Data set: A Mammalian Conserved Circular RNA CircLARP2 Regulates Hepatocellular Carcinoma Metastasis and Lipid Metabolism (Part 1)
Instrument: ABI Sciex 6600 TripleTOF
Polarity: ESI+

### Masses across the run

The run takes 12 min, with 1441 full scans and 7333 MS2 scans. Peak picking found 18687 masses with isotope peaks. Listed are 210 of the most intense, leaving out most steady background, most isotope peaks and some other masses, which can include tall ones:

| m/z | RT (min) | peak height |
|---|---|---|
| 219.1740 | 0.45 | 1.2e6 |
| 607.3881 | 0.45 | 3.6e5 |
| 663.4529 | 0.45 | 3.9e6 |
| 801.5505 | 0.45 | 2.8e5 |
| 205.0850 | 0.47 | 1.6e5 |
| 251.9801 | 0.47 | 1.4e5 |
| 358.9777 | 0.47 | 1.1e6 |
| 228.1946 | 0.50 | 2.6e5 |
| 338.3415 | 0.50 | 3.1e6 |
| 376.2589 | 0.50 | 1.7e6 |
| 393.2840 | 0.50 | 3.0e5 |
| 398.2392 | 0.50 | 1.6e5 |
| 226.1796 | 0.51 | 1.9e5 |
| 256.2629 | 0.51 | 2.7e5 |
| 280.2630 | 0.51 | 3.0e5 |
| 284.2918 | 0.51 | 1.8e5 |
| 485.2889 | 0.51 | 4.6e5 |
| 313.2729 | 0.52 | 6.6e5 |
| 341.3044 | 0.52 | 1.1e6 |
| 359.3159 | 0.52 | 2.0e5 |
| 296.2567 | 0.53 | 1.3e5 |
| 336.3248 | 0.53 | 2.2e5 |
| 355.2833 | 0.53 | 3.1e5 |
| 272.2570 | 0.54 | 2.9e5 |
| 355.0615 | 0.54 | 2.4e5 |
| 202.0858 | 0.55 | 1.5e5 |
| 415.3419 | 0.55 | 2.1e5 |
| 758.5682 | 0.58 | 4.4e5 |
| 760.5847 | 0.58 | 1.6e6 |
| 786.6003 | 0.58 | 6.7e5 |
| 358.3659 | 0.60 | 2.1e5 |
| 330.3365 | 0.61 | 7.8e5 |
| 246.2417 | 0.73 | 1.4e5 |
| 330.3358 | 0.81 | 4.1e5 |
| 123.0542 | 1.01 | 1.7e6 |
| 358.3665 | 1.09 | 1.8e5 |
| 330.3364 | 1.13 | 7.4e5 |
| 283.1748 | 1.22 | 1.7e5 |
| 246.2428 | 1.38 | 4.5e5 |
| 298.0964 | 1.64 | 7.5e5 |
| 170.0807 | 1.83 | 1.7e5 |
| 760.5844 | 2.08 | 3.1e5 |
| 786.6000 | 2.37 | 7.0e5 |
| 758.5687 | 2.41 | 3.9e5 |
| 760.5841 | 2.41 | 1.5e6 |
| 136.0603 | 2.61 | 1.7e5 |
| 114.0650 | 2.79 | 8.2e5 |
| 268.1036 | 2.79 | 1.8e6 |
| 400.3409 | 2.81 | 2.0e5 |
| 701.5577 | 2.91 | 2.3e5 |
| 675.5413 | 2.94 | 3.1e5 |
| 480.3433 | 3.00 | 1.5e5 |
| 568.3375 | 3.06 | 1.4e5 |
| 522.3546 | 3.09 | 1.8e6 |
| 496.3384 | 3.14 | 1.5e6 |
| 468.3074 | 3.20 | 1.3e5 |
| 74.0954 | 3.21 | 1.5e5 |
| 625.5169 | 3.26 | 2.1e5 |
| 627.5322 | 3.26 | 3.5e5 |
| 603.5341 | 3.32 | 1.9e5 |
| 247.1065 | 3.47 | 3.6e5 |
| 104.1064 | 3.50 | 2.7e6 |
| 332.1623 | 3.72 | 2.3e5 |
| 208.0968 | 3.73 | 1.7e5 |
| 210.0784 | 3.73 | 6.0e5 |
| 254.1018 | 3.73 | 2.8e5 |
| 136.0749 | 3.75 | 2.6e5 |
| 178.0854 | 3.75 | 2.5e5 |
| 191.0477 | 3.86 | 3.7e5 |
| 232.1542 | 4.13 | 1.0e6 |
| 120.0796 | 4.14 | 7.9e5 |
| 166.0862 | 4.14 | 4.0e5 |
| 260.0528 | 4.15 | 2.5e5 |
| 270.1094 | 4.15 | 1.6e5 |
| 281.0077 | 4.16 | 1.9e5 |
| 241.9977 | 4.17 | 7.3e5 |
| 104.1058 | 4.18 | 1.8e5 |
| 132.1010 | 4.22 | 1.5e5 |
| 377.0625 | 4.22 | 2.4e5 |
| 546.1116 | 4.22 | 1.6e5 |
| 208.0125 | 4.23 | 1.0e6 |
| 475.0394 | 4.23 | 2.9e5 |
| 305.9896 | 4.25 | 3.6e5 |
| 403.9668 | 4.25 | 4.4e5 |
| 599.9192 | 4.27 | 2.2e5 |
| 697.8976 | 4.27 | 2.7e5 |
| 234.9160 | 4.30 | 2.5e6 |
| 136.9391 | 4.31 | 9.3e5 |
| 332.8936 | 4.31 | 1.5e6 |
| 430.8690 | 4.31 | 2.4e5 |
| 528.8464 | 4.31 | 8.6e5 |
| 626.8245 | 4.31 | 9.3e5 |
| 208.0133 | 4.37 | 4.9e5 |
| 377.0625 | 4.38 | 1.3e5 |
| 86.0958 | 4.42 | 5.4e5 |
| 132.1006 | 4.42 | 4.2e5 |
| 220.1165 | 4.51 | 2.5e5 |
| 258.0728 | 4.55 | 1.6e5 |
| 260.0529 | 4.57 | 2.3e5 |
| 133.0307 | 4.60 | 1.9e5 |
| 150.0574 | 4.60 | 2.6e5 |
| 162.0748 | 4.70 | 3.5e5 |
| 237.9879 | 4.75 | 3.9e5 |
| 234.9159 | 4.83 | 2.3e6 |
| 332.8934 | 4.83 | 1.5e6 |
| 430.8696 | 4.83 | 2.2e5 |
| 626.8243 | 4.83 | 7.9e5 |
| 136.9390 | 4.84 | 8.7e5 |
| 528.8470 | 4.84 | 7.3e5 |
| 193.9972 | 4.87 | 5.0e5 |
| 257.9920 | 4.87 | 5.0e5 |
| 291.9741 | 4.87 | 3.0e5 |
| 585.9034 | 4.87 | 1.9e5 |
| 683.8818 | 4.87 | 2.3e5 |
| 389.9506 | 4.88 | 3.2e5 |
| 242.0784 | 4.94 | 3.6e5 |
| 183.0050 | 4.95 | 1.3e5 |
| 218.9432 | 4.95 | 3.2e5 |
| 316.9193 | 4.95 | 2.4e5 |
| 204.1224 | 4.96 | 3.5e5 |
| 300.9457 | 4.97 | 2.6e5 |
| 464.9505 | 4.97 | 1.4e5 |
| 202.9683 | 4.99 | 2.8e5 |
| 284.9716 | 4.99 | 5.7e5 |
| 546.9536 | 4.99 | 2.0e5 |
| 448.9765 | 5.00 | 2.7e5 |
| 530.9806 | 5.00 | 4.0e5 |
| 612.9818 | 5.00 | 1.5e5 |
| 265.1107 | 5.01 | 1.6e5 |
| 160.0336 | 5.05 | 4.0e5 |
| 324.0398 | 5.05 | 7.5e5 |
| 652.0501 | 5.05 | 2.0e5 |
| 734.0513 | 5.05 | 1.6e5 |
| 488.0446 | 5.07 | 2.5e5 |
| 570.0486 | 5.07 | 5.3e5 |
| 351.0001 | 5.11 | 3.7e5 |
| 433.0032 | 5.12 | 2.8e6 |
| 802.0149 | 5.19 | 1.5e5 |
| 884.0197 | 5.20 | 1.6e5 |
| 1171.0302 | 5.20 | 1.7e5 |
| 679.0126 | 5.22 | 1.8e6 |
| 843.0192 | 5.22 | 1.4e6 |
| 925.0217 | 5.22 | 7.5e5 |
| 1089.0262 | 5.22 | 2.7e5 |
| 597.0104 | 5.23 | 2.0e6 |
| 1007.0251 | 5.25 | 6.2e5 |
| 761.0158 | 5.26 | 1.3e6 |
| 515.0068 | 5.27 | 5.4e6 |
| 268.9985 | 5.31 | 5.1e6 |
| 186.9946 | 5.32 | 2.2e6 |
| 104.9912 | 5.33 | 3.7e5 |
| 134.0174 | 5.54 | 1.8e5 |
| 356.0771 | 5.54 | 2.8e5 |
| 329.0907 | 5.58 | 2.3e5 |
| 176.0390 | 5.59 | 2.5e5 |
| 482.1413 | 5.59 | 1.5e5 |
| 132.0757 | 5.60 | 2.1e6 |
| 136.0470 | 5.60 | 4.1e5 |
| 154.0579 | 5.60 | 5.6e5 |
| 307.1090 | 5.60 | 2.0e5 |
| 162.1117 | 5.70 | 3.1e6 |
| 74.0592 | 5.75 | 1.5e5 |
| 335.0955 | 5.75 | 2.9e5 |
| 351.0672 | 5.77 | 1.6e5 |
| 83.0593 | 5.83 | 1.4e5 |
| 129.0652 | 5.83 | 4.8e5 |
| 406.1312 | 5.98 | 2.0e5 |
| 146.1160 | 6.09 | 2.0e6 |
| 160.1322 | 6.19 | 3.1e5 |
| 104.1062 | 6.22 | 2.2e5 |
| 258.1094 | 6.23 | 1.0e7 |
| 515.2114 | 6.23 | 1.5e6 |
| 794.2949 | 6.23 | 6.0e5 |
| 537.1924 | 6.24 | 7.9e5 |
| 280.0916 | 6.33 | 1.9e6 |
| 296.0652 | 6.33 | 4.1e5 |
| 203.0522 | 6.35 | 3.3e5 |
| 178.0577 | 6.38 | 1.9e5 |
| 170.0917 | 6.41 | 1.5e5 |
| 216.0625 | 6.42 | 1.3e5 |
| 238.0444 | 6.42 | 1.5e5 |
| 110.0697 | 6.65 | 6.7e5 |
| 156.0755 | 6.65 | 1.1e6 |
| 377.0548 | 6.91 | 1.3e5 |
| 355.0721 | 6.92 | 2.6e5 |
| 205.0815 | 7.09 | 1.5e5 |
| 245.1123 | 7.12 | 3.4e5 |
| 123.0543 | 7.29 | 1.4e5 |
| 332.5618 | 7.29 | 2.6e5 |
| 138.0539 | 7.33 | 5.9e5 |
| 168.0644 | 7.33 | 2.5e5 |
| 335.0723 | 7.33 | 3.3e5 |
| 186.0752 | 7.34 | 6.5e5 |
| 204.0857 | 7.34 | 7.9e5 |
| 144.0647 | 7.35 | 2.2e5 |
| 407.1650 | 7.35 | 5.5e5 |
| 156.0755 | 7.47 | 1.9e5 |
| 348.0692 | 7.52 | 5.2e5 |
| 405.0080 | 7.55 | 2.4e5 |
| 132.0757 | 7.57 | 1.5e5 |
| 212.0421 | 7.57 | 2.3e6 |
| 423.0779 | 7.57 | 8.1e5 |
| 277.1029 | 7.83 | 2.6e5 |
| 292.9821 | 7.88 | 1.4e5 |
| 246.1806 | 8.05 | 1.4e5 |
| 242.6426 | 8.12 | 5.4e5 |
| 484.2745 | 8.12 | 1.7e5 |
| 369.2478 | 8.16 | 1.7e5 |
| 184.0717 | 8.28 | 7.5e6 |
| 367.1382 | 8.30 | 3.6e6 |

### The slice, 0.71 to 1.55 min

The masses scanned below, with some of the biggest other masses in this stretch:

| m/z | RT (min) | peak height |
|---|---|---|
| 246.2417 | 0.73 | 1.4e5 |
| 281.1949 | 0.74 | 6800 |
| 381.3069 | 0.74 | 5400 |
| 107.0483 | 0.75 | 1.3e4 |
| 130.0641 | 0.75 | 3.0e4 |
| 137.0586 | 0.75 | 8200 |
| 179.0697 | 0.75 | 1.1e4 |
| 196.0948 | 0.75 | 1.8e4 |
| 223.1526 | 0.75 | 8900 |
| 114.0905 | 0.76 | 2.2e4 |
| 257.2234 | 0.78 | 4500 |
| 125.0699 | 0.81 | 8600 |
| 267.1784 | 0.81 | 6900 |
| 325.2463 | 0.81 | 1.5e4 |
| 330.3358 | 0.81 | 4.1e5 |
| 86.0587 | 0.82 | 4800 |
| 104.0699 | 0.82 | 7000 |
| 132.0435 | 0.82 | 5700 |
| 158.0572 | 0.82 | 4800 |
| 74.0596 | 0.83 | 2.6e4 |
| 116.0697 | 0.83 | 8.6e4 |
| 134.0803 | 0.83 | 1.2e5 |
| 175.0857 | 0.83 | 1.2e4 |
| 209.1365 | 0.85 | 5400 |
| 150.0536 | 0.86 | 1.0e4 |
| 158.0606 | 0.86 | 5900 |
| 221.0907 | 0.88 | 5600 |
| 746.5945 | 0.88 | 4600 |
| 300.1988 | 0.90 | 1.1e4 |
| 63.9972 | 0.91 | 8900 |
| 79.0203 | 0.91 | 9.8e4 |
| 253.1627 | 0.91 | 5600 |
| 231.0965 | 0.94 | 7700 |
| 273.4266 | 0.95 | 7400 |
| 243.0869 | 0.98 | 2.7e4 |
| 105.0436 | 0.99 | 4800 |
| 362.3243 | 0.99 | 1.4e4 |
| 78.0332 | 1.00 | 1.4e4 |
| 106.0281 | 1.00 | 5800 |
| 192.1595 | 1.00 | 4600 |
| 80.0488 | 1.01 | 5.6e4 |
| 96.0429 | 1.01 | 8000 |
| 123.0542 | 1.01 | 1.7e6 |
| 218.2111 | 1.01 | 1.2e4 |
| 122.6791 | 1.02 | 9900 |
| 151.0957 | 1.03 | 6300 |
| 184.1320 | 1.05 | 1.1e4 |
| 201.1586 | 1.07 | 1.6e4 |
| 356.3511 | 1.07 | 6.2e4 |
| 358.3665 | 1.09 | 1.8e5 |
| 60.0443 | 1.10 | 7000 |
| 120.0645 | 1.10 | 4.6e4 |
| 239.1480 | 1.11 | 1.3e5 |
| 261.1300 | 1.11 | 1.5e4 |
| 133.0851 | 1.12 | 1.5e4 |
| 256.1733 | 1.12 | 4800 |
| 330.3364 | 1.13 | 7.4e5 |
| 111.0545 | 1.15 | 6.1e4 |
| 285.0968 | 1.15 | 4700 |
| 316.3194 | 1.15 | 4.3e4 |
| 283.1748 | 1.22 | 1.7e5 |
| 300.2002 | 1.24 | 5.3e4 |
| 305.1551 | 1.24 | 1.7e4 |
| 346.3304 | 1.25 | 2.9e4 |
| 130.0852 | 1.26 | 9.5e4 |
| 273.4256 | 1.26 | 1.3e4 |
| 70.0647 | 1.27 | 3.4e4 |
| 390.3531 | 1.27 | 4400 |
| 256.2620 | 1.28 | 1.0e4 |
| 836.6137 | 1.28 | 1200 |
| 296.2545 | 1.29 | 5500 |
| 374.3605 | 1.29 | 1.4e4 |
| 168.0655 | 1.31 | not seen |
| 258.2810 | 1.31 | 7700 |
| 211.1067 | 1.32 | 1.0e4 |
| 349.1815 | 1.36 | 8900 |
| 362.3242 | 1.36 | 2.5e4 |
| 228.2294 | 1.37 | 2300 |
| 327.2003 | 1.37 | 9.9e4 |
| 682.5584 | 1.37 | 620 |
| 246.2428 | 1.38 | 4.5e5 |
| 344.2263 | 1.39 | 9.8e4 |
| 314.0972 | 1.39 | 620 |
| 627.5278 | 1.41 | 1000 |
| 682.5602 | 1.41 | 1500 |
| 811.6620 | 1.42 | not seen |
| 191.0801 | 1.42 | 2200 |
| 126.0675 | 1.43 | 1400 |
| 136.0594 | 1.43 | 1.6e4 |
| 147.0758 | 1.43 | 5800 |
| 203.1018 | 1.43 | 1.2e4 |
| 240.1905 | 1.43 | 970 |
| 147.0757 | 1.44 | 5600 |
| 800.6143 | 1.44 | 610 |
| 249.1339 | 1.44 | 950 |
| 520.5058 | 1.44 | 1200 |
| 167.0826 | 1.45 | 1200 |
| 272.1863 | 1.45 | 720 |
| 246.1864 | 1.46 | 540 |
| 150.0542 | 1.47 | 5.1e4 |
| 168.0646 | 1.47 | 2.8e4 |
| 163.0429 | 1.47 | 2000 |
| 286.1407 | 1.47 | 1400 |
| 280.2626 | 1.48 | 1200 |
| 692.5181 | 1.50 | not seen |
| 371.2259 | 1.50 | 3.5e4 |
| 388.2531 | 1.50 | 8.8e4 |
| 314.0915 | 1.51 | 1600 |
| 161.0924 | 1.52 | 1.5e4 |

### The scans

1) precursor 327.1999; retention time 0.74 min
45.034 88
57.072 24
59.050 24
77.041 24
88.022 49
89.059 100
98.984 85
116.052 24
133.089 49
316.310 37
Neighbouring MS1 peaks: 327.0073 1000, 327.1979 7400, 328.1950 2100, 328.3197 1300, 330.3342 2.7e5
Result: [M+H]+ of C14H30O8; best candidate, uncertain: heptaethylene glycol, OCCOCCOCCOCCOCCOCCOCCO. Some main peaks are unassigned, so the spectrum may be mixed.

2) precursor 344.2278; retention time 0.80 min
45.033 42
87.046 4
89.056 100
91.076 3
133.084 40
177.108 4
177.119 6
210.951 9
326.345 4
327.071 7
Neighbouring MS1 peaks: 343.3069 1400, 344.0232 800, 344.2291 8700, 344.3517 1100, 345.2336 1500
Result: The ion is C14H34NO8+. This scan alone may not settle the call. Some main peaks are unassigned, so the spectrum may be mixed.

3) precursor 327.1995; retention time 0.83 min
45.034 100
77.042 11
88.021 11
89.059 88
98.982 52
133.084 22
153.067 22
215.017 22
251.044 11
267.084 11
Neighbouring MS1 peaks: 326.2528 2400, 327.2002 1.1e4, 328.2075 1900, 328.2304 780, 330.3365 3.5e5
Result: [M+H]+ of C14H30O8; best candidate, uncertain: heptaethylene glycol, OCCOCCOCCOCCOCCOCCOCCO. This ion alone may not settle the call. (p = 0.54).
Peaks: m/z 89.059 C4H9O2+; m/z 45.034 C2H5O+

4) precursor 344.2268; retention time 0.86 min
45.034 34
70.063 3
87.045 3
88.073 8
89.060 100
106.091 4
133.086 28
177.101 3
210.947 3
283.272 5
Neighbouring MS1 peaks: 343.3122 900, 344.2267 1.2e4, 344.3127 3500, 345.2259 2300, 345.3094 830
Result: heptaethylene glycol, OCCOCCOCCOCCOCCOCCOCCO; C14H30O8, [M+NH4]+. No standard was run. (p = 0.93).
Ranked candidates for C14H30O8 [M+NH4]+: heptaethylene glycol, OCCOCCOCCOCCOCCOCCOCCO: 0.93; not listed: 0.07
Peaks: m/z 133.086 C6H13O3+ (piece *CCOCCOCCO); m/z 89.060 C4H9O2+ (piece *CCOCCO); m/z 45.034 C2H5O+

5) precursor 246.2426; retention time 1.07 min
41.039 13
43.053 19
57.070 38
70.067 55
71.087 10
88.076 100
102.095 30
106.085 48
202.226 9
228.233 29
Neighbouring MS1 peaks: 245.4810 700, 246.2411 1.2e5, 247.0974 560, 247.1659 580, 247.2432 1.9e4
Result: Precursor loses H2O to 228.233. Low-mass fragments fit 106.085 C4H12NO2+, 88.076 C4H10NO+, 71.087 C5H11+, 57.070 C4H9+, 43.053 C3H7+, 41.039 C3H5+. No formula scored well. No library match.

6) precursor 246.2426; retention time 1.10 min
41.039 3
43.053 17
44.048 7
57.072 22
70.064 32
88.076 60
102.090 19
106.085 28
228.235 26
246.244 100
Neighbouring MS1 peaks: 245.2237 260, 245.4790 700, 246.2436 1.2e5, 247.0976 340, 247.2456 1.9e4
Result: The ion is C14H32NO2+. (p = 1.00).
Peaks: m/z 246.244 C14H32NO2+ precursor; m/z 43.053 C3H7+; m/z 41.039 C3H5+

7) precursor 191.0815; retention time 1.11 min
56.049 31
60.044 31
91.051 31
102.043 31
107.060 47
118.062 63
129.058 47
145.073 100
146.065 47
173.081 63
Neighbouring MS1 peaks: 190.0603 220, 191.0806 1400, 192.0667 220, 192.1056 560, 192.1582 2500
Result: Best ion formula, uncertain: C10H11N2O2+.

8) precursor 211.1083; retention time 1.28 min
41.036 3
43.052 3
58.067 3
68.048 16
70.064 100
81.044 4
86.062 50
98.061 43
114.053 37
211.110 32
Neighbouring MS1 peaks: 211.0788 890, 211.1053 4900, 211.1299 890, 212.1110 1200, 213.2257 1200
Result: Tentatively Cyclic-Pro-hyp, O=C1C2CC(O)CN2C(=O)C2CCCN12 or a related isomer (C10H14N2O3, [M+H]+). (p = 0.58).
Peaks: m/z 211.110 C10H15N2O3+ precursor; m/z 114.053 C5H8NO2+ (C5H7NO lost); m/z 98.061 C5H8NO+ (C5H7NO2 lost); m/z 81.044 C4H5N2+ (C6H10O3 lost); m/z 70.064 C4H8N+ (C6H7NO3 lost)

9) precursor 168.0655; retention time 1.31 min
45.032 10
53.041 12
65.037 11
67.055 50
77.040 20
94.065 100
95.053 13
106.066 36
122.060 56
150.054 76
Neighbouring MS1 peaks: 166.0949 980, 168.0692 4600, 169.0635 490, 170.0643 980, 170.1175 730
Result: Likely formula C8H9NO3 ([M+H]+, ion C8H10NO3+). (p = 1.00).
Ranked candidates for C8H9NO3 [M+H]+: Pyridoxal, Cc1ncc(CO)c(C=O)c1O: 0.28; 3-hydroxy-5-(hydroxymethyl)-4-methylpyridine-2-carbaldehyde, Cc1c(CO)cnc(C=O)c1O: 0.09; 4,6-dimethyl-2-oxo-1H-pyridine-3-carboxylic acid, Cc1cc(C)c(C(=O)O)c(=O)[nH]1: 0.04; not listed: 0.59
Peaks: m/z 150.054 C8H8NO2+ (H2O lost); m/z 122.060 C7H8NO+ (CH2O2 lost); m/z 106.066 C7H8N+ (CH2O3 lost); m/z 94.065 C6H8N+ (C2H2O3 lost); m/z 67.055 C5H7+ (C3H3NO3 lost); m/z 45.032 C2H5O+ (C6H5NO2 lost)

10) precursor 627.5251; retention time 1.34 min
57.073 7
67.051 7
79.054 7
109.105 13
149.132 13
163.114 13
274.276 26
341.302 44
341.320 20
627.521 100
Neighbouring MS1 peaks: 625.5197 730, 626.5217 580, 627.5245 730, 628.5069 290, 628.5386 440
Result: Low-mass fragments fit 149.132 C11H17+. No formula scored well. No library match.

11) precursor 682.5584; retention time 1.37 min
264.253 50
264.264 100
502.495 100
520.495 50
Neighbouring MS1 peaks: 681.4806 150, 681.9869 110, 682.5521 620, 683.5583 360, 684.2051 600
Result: Best ion formula, uncertain: C40H76NO7+. (p = 0.81).
Peaks: m/z 502.495 C34H64NO+ (C6H12O6 lost)

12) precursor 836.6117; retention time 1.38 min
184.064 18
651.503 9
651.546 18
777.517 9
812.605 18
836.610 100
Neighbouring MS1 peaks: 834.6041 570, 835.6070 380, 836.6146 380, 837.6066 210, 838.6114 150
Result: A weak lead: PC 38:2, C46H88NO8P, [M+Na]+. This ion alone may not settle the call. (p = 0.67)

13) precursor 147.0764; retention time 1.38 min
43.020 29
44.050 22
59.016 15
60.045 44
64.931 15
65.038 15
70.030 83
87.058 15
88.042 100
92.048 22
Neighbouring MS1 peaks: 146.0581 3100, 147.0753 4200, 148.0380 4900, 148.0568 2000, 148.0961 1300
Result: The ion is C5H11N2O3+. This scan alone may not settle the call. Some main peaks are unassigned, so the spectrum may be mixed.

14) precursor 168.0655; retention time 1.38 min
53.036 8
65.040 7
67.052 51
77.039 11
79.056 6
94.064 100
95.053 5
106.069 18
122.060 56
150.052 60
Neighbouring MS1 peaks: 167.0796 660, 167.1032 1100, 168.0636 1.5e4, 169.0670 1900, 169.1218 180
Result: Likely formula C8H9NO3 ([M+H]+, ion C8H10NO3+). This scan alone may not settle the call. (p = 0.93).
Ranked candidates for C8H9NO3 [M+H]+: Pyridoxal, Cc1ncc(CO)c(C=O)c1O: 0.25; 3-hydroxy-5-(hydroxymethyl)-4-methylpyridine-2-carbaldehyde, Cc1c(CO)cnc(C=O)c1O: 0.08; 4,6-dimethyl-2-oxo-1H-pyridine-3-carboxylic acid, Cc1cc(C)c(C(=O)O)c(=O)[nH]1: 0.03; not listed: 0.64
Peaks: m/z 122.060 C7H8NO+ (CH2O2 lost); m/z 94.064 C6H8N+ (C2H2O3 lost); m/z 77.039 C6H5+ (C2H5NO3 lost)

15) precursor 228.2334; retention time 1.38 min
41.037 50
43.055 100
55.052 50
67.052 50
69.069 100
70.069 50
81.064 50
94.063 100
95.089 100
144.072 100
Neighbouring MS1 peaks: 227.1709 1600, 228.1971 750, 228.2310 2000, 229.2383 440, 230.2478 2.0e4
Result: Best ion formula, uncertain: C14H30NO+. This ion alone may not settle the call. Some main peaks are unassigned, so the spectrum may be mixed. The spectrum may be mixed.

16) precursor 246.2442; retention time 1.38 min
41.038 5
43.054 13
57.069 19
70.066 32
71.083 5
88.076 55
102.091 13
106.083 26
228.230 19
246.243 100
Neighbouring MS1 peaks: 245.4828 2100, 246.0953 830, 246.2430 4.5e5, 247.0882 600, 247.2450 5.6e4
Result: The ion is C14H32NO2+. (p = 1.00).
Peaks: m/z 246.243 C14H32NO2+ precursor; m/z 228.230 C14H30NO+ (H2O lost); m/z 57.069 C4H9+ (C10H23NO2 lost); m/z 43.054 C3H7+; m/z 41.038 C3H5+

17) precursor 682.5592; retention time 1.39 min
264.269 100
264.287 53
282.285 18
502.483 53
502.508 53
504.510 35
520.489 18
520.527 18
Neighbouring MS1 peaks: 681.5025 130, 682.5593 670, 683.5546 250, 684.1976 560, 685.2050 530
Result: The ion is C40H76NO7+. This scan alone may not settle the call. (p = 0.90).
Peaks: m/z 520.489 C37H62N+; m/z 504.510 C34H66NO+ (C6H10O6 lost); m/z 502.483 C30H64NO4+ (C10H12O3 lost); m/z 264.269 C18H34N+

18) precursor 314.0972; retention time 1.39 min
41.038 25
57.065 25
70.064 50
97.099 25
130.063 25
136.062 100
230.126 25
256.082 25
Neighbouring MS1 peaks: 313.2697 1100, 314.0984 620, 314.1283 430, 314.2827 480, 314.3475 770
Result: Low-mass fragments fit 70.064 C4H8N+, 41.038 C3H5+. Candidate ion formulas, none certain: C12H16N3O7+, score 0.34. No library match. The spectrum may be mixed.

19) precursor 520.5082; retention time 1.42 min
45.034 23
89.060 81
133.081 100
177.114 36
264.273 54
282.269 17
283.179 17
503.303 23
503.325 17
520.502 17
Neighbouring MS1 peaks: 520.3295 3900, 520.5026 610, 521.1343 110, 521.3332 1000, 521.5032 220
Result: Low-mass fragments fit 89.060 C4H9O2+, 45.034 C2H5O+. No formula scored well. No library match.

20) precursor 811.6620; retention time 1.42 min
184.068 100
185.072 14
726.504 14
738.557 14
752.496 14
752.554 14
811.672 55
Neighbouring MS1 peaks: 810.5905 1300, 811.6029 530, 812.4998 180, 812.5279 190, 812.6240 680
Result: Best ion formula, uncertain: C47H92N2O6P+.

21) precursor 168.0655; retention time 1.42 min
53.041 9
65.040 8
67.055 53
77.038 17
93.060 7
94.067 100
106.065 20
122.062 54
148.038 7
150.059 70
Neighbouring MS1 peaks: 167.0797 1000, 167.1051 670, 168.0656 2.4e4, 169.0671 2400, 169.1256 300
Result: The ion is C8H10NO3+. This scan alone may not settle the call.

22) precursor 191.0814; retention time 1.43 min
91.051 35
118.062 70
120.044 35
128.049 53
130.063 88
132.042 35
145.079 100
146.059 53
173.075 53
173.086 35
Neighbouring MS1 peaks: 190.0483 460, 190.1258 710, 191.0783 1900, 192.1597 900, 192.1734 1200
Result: The ion is C10H11N2O2+. Some main peaks are unassigned, so the spectrum may be mixed.

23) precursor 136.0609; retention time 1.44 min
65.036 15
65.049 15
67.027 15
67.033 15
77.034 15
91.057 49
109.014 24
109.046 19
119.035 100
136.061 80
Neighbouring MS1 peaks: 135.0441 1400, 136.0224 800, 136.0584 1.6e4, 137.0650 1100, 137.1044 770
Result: The ion is C5H6N5+.

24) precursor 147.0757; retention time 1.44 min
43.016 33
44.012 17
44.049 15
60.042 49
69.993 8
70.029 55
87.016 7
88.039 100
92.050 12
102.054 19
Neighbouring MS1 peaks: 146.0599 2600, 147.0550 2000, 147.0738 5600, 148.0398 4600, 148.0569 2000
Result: Likely formula C5H10N2O3 ([M+H]+, ion C5H11N2O3+). (p = 0.98).
Peaks: m/z 102.054 C4H8NO2+ (CH3NO lost); m/z 88.039 C3H6NO2+ (C2H5NO lost); m/z 70.029 C3H4NO+ (C2H7NO2 lost); m/z 69.993 C2NO2+; m/z 44.049 C2H6N+ (C3H5NO3 lost); m/z 44.012 CH2NO+ (C4H9NO2 lost); m/z 43.016 C2H3O+ (C3H8N2O2 lost)

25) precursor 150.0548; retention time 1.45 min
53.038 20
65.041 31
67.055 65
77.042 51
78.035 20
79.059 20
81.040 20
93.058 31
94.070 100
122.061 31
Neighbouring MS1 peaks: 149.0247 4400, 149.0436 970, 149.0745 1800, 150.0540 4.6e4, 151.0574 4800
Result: Comes out with scan 14, and the two masses fit one molecule, C8H9NO3, as [M+H]+ there and [M+H-H2O]+ here. The ion is then C8H8NO2+.

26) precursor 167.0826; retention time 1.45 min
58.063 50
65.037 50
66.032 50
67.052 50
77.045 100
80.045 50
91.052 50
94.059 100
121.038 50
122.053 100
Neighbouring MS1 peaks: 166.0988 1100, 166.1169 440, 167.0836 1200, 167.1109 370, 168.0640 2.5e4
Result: Best ion formula, uncertain: C8H11N2O2+. This scan alone may not settle the call. Some main peaks are unassigned, so the spectrum may be mixed.

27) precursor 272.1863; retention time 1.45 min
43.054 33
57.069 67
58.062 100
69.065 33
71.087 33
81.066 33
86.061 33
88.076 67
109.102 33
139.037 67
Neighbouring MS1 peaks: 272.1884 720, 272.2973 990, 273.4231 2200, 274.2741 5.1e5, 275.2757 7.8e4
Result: Best ion formula, uncertain: C14H26NO4+. This spectrum alone may not be enough to confirm it. The spectrum may be mixed.

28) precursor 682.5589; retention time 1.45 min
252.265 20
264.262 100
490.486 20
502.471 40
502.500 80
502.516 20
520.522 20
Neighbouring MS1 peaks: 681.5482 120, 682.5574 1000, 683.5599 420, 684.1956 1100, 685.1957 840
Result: Best ion formula, uncertain: C40H76NO7+.

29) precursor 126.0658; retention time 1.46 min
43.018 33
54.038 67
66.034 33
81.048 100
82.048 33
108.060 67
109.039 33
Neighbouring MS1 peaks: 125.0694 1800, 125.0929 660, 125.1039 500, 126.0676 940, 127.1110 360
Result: The ion is C5H8N3O+. Some main peaks are unassigned, so the spectrum may be mixed.

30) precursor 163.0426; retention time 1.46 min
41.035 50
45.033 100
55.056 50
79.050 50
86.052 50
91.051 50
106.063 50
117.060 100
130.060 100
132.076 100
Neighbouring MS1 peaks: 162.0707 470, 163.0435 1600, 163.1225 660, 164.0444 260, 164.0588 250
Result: Best ion formula, uncertain: C6H11O3S+. This ion alone may not settle the call. Some main peaks are unassigned, so the spectrum may be mixed.

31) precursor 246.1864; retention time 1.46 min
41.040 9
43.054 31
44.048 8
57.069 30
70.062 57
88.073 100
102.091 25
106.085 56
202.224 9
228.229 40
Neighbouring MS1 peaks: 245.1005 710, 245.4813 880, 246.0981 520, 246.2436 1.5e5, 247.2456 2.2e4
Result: Low-mass fragments fit 57.069 C4H9+, 44.048 C2H6N+, 43.054 C3H7+, 41.040 C3H5+. No formula scored well. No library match. The spectrum may be mixed.

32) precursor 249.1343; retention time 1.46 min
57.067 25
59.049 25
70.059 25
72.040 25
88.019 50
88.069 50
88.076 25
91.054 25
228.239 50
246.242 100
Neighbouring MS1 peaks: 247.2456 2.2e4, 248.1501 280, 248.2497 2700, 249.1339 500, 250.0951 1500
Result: Low-mass fragments fit 88.076 C4H10NO+, 59.049 C3H7O+. No formula scored well. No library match. The spectrum may be mixed.

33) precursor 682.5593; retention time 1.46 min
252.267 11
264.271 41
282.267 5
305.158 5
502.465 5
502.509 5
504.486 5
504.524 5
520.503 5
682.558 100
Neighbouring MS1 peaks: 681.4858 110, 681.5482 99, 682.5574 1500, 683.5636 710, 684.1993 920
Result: Best ion formula, uncertain: C40H76NO7+.

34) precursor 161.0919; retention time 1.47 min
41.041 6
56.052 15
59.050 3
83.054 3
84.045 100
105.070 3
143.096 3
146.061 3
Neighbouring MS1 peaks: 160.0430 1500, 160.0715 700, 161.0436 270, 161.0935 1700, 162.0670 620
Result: The ion is C6H13N2O3+. This ion alone may not settle the call. (p = 0.98).
Peaks: m/z 84.045 C4H6NO+ (C2H7NO2 lost)

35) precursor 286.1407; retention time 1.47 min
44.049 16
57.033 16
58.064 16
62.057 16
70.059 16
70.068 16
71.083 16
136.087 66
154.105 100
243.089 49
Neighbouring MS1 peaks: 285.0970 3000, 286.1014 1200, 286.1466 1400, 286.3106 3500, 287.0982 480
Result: Best ion formula, uncertain: C12H20N3O5+. This spectrum alone may not be enough to confirm it.

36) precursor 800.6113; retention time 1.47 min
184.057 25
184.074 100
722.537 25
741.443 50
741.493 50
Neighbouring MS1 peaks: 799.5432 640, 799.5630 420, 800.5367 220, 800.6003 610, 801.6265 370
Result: Best ion formula, uncertain: C45H87NO8P+.

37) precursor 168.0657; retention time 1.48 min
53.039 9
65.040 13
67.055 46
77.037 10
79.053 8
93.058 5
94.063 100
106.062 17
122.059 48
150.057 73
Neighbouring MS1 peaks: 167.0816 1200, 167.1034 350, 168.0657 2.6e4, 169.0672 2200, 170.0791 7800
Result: The ion is C8H10NO3+. This ion alone may not settle the call.

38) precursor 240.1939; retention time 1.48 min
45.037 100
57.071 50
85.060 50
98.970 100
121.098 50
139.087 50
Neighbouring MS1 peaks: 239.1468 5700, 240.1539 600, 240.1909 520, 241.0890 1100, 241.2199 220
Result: Best ion formula, uncertain: C12H27NNaO2+. This ion alone may not settle the call. Some main peaks are unassigned, so the spectrum may be mixed.

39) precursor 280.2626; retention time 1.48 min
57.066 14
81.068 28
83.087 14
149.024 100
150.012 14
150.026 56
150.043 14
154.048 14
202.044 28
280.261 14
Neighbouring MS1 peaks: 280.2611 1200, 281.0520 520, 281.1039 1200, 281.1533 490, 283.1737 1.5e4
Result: Best ion formula, uncertain: C18H34NO+. This spectrum alone may not be enough to confirm it. Some main peaks are unassigned, so the spectrum may be mixed. The spectrum may be mixed.

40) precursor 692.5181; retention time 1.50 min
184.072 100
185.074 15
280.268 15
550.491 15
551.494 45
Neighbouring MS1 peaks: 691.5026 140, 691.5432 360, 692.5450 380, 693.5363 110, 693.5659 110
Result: The ion is C37H75NO8P+. (p = 0.90).
Peaks: m/z 550.491 C31H69NO4P+ (C6H6O4 lost); m/z 184.072 C5H15NO4P+

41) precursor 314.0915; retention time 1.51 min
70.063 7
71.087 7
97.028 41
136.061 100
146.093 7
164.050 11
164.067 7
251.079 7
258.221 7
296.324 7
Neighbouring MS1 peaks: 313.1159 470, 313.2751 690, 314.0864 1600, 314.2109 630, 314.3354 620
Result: Likely formula C11H15N5O4S ([M+H]+, ion C11H16N5O4S+). (p = 0.80).
Ranked candidates for C11H15N5O4S [M+H]+: 5'-Deoxy-5'-(methylsulfinyl)adenosine, C[S+]([O-])CC1OC(n2cnc3c(N)ncnc32)C(O)C1O: 0.34; not listed: 0.66
Peaks: m/z 164.067 C4H10N3O4+ (C7H6N2S lost); m/z 97.028 C5H5O2+; m/z 71.087 C5H11+

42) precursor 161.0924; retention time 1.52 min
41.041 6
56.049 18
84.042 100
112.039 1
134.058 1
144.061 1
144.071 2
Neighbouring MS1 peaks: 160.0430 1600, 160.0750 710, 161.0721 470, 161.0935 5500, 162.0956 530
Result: The ion is C6H13N2O3+. This ion alone may not settle the call. Some main peaks are unassigned, so the spectrum may be mixed.

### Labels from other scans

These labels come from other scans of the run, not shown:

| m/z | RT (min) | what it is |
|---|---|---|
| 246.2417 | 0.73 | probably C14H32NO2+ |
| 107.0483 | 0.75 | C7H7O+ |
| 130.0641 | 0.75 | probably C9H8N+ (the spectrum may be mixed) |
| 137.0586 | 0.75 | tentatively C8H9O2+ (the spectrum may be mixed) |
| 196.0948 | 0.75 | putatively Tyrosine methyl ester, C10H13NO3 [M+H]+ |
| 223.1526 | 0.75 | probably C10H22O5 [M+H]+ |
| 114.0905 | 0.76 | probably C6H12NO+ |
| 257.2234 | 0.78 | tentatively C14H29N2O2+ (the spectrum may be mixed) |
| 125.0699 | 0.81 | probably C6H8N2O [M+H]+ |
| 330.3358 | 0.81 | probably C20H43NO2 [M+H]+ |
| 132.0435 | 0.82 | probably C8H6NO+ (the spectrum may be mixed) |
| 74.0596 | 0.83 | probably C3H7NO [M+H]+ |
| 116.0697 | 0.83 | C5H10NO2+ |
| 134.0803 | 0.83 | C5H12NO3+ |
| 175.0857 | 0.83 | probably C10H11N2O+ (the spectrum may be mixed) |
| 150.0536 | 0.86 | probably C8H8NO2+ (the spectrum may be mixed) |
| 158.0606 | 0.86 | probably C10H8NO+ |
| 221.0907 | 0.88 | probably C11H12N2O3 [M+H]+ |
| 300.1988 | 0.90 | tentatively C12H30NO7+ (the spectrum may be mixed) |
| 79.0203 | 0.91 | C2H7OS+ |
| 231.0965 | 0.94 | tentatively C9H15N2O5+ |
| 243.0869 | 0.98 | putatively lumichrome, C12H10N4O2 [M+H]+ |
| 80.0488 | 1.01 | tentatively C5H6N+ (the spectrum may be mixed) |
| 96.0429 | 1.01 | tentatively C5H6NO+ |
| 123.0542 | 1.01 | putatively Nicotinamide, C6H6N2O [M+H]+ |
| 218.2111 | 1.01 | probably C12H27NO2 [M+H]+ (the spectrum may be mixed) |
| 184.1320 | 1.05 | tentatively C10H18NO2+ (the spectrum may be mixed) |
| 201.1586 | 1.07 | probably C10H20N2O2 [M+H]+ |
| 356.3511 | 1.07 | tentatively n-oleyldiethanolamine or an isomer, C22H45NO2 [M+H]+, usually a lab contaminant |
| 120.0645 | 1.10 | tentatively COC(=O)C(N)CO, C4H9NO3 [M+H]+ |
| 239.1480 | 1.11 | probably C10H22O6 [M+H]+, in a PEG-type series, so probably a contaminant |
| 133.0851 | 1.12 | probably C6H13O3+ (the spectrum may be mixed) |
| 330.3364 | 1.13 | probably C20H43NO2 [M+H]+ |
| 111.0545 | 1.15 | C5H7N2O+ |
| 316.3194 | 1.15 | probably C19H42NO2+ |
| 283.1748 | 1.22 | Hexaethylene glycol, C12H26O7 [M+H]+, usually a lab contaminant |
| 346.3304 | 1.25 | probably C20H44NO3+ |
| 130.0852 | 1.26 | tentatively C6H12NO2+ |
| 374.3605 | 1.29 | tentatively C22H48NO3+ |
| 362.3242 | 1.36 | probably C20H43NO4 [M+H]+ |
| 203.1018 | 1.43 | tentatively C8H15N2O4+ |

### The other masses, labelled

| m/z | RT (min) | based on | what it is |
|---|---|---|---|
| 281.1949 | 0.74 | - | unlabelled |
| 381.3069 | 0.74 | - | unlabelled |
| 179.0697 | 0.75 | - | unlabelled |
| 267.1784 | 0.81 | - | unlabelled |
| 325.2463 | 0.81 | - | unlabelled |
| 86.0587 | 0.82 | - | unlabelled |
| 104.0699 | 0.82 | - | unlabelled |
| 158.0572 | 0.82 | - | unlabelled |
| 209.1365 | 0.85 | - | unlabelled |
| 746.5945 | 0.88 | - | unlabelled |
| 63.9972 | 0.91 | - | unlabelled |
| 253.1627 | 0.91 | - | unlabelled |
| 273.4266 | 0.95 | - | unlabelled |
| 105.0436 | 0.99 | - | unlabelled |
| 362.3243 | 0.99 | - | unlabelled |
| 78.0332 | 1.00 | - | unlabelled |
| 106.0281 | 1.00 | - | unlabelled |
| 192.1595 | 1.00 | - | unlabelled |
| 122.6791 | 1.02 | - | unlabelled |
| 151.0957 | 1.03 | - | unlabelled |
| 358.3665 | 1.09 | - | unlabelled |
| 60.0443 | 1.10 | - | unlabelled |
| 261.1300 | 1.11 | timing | probably [M+Na]+ of the molecule that gives 239.1480 (C10H22O6), in a PEG-type series, so probably a contaminant |
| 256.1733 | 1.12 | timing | probably [M+NH4]+ of the molecule that gives 239.1480 (C10H22O6), in a PEG-type series, so probably a contaminant |
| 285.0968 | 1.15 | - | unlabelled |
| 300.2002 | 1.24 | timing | probably [M+NH4]+ of the molecule that gives 283.1748 (Hexaethylene glycol), usually a lab contaminant |
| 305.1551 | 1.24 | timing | probably [M+Na]+ of the molecule that gives 283.1748 (Hexaethylene glycol), usually a lab contaminant |
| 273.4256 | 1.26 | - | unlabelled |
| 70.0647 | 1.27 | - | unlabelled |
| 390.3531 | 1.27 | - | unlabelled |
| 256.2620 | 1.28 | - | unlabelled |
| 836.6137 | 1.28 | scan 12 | tentatively PC 38:2, C46H88NO8P [M+Na]+ |
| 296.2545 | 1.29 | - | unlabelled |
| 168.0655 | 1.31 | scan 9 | probably C8H9NO3 [M+H]+ (not in the survey scan, so doubtful) |
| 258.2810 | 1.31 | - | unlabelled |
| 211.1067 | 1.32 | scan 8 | tentatively Cyclic-Pro-hyp or an isomer, C10H14N2O3 [M+H]+ |
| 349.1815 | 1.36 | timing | probably [M+Na]+ of the molecule that gives 344.2263 (heptaethylene glycol), usually a lab contaminant |
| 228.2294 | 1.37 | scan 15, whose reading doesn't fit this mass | unlabelled |
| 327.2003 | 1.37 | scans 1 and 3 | tentatively heptaethylene glycol, C14H30O8 [M+H]+ (the spectrum may be mixed), usually a lab contaminant |
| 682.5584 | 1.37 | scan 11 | tentatively C40H76NO7+ |
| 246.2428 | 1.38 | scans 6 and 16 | C14H32NO2+ |
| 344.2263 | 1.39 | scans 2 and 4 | heptaethylene glycol, C14H30O8 [M+NH4]+, usually a lab contaminant |
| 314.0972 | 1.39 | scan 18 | unlabelled |
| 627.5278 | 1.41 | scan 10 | unlabelled |
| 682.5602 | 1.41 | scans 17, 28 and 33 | probably C40H76NO7+ |
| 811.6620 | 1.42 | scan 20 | tentatively C47H92N2O6P+ (not in the survey scan, so doubtful) |
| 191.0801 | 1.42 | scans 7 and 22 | tentatively C10H11N2O2+ |
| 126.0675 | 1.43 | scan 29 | probably C5H8N3O+ (the spectrum may be mixed) |
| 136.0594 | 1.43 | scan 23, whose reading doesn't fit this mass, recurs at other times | unlabelled (perhaps background, or a peak's tail) |
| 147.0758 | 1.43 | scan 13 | probably C5H11N2O3+ (the spectrum may be mixed) |
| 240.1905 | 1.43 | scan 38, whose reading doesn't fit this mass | unlabelled |
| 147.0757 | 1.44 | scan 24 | probably C5H10N2O3 [M+H]+ |
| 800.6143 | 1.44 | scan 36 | tentatively C45H87NO8P+ |
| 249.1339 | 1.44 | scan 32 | unlabelled |
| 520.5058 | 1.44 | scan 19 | unlabelled |
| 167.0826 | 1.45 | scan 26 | tentatively C8H11N2O2+ (the spectrum may be mixed) |
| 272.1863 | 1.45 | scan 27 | tentatively C14H26NO4+ (the spectrum may be mixed) |
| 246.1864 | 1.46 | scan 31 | unlabelled |
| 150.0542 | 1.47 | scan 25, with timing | probably [M+H-H2O]+ of the molecule that gives 168.0646 (C8H9NO3) |
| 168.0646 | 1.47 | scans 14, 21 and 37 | probably C8H9NO3 [M+H]+ |
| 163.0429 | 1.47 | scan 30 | tentatively C6H11O3S+ (the spectrum may be mixed) |
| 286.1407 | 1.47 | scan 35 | tentatively C12H20N3O5+ |
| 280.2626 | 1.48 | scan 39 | tentatively C18H34NO+ (the spectrum may be mixed) |
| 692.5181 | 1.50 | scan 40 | C37H75NO8P+ (not in the survey scan, so doubtful) |
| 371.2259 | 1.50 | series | probably a PEG-type polymer or detergent, in a series 44.026 Da apart in neutral mass |
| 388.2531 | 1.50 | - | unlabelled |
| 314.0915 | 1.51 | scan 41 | probably C11H15N5O4S [M+H]+ |
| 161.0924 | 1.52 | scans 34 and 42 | probably C6H13N2O3+ |

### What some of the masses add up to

- At 1.11 min, 3 masses probably come from one molecule, C10H22O6, in a PEG-type series, so probably a contaminant: 239.1480 [M+H]+, 261.1300 [M+Na]+ and 256.1733 [M+NH4]+.
- At 1.22 min, 3 masses probably come from one molecule, Hexaethylene glycol (C12H26O7), usually a lab contaminant: 283.1748 [M+H]+, 305.1551 [M+Na]+ and 300.2002 [M+NH4]+.
- At 1.39 min, 2 masses probably come from one molecule, heptaethylene glycol (C14H30O8), usually a lab contaminant: 344.2263 [M+NH4]+ and 349.1815 [M+Na]+.
- At 1.47 min, 2 masses probably come from one molecule, C8H9NO3: 168.0646 [M+H]+ and 150.0542 [M+H-H2O]+.